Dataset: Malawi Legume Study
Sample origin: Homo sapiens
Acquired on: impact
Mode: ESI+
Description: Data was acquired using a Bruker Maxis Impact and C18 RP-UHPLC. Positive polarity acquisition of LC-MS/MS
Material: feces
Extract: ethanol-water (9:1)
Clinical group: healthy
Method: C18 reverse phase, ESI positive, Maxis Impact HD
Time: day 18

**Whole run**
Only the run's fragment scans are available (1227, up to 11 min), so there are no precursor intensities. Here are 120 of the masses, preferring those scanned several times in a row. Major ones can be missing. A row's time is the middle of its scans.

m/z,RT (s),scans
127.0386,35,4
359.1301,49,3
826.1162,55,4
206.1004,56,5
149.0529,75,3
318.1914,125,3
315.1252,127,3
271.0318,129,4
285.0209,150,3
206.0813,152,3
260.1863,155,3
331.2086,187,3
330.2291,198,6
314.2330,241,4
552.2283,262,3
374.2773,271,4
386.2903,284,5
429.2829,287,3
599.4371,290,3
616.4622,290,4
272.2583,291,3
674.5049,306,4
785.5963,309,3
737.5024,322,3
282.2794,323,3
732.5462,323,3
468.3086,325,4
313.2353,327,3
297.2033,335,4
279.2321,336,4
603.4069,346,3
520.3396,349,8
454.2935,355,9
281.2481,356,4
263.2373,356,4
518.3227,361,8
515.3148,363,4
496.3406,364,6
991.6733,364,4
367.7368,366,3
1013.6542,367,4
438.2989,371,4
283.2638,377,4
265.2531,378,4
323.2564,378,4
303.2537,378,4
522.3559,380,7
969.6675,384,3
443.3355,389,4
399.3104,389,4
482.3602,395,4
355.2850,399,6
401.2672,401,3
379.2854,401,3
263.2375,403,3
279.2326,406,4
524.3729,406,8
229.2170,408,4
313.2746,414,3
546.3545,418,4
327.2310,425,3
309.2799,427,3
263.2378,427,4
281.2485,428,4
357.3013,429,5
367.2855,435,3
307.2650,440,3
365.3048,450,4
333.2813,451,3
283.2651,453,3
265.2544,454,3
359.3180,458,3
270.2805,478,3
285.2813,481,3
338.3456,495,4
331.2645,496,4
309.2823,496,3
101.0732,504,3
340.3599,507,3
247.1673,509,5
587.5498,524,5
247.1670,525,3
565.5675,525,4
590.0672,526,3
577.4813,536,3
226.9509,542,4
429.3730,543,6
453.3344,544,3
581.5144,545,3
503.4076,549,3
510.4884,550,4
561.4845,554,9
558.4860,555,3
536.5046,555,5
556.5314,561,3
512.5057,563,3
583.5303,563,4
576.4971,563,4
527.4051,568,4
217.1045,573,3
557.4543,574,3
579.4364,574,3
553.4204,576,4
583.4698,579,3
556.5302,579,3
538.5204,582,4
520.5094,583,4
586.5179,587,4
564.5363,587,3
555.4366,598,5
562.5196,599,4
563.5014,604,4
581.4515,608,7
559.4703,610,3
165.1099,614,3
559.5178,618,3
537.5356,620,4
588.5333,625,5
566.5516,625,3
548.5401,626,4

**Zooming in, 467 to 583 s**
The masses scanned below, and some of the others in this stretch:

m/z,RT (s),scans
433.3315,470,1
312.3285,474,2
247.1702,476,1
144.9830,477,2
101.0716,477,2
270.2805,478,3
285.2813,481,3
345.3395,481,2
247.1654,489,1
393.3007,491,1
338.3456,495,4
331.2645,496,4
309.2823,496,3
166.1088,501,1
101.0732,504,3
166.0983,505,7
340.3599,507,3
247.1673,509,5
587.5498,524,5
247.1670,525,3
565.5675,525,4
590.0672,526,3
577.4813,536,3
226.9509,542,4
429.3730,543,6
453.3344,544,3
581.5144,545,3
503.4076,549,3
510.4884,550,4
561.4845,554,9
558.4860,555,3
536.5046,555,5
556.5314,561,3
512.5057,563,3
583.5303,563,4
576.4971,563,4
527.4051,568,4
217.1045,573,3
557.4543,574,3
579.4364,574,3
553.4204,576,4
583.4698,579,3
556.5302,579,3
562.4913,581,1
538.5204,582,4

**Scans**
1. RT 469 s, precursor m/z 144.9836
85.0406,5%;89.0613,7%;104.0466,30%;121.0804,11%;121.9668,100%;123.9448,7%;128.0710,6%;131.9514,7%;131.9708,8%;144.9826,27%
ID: Tentative composition C5H2N2NaS+. This scan alone may not settle the call. Much of the strong signal is not assigned to this ion.

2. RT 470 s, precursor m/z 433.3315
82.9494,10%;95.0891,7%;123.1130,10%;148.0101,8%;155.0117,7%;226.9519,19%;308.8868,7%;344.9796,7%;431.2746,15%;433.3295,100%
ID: Tentative composition C27H45O4+. This scan alone may not settle the call.

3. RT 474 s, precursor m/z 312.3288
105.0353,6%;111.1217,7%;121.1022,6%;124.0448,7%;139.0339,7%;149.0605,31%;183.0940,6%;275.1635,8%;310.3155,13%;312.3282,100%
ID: Tentative composition C20H42NO+. This scan alone may not settle the call.

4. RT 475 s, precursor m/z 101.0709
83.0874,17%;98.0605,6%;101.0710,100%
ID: Tentative composition C4H9N2O+.

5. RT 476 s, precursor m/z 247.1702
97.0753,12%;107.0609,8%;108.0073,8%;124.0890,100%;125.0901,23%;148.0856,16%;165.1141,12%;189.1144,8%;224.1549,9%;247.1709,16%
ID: Tentative composition C16H23O2+. This scan alone may not settle the call. (p = 0.88)

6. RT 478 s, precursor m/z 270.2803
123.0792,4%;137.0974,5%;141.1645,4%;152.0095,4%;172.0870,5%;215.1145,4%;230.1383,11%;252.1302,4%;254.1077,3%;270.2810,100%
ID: Tentative composition C17H36NO+. This scan alone may not settle the call.

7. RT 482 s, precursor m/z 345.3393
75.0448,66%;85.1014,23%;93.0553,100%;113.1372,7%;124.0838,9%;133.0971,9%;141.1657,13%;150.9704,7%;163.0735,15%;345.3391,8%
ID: Tentatively the lipid MG O-18:0 (C21H44O3, [M+H]+). This scan alone may not settle the call. (p = 0.52).
Assigned peaks: m/z 75.0448 C3H7O2+; m/z 85.1014 C6H13+; m/z 93.0553 C3H9O3+; m/z 345.3391 precursor

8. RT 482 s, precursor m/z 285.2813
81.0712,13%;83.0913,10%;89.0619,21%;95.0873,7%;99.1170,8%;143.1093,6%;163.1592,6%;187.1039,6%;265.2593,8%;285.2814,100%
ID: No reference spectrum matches. Formula: undetermined.

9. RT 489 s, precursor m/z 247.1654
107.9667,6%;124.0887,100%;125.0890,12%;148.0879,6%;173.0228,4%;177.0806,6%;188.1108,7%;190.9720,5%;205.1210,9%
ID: The ion is C12H19N6+. This scan alone may not settle the call. Much of the strong signal is not assigned to this ion.

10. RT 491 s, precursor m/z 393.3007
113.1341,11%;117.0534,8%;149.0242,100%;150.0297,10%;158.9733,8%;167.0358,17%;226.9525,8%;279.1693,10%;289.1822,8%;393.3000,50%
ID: Tentative composition C24H41O4+. (p = 0.70).
Assigned peaks: m/z 149.0242 C8H5O3+; m/z 393.3000 precursor

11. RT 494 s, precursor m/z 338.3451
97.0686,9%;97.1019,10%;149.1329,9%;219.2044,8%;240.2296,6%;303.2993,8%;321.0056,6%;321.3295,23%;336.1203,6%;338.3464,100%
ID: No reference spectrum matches. Formula: undetermined. Fragments with one fitting formula: 97.1019 C7H13+.

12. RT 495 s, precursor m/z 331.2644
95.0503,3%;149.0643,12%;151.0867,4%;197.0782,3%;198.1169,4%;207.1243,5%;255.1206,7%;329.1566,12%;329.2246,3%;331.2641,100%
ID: Tentative composition C22H35O2+. This scan alone may not settle the call.

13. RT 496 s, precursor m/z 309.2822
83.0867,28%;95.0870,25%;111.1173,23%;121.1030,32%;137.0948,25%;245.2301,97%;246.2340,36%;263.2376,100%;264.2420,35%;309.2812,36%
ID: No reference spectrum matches. Formula: undetermined.

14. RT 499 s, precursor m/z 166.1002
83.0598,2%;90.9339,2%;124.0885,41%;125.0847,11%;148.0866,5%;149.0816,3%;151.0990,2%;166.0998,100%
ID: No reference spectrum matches. Formula: undetermined. Losses from the precursor: C2H2O to 124.0885.

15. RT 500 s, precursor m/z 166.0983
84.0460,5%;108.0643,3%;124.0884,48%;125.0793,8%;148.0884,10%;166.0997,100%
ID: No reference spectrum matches. Ranked ion formulas (unconfirmed): C8H12N3O+ 0.12. Losses from the precursor: H2O to 148.0884, C2H2O to 124.0884.

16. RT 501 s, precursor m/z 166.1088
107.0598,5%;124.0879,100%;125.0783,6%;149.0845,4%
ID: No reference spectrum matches. Formula: undetermined.

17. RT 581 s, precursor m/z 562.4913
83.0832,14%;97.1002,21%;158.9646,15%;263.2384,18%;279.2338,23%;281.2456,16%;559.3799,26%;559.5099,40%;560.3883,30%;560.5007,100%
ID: Tentative composition C36H65O4+. What was isolated is the M+1 isotope of that ion.

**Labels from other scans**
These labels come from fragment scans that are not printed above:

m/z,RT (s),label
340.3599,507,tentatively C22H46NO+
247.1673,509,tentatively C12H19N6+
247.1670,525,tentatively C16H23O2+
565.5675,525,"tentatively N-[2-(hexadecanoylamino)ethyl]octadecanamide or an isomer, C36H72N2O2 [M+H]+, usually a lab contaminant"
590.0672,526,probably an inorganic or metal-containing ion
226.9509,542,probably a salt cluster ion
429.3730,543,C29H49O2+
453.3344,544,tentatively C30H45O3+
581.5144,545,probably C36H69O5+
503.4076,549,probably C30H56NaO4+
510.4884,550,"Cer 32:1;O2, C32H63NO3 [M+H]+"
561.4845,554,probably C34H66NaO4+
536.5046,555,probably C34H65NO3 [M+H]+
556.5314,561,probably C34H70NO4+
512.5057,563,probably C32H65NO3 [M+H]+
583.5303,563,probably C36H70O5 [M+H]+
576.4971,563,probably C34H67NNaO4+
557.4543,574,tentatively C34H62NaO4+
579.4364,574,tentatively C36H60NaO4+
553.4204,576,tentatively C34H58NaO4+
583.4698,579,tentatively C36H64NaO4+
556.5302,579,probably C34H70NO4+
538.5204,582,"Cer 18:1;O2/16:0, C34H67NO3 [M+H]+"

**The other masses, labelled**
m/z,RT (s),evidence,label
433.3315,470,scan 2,tentatively C27H45O4+
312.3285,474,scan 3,tentatively C20H42NO+
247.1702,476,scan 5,tentatively C16H23O2+
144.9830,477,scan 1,tentatively C5H2N2NaS+ (the spectrum may be mixed)
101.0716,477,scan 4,tentatively C4H9N2O+
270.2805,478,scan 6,tentatively C17H36NO+
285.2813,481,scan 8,no label
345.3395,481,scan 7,"tentatively MG O-18:0, C21H44O3 [M+H]+"
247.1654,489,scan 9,probably C12H19N6+ (the spectrum may be mixed)
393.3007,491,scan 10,tentatively C24H41O4+
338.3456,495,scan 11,no label
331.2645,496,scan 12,tentatively C22H35O2+
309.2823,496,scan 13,no label
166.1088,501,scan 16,no label
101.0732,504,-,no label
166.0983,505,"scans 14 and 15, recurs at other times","no label (perhaps background, or a peak's tail)"
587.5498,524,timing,"probably [M+Na]+ of the molecule that gives 565.5675 (tentatively N-[2-(hexadecanoylamino)ethyl]octadecanamide or an isomer), usually a lab contaminant"
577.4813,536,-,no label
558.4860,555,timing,probably [M+Na]+ of the molecule that gives 536.5046 (C34H65NO3)
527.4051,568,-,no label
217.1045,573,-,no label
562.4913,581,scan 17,perhaps an isotope peak of C36H65O4+

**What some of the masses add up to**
- At 525 s, 2 masses probably come from one molecule, tentatively N-[2-(hexadecanoylamino)ethyl]octadecanamide or an isomer (C36H72N2O2), usually a lab contaminant: 565.5675 [M+H]+ and 587.5498 [M+Na]+.
- At 555 s, 2 masses probably come from one molecule, C34H65NO3: 536.5046 [M+H]+ and 558.4860 [M+Na]+.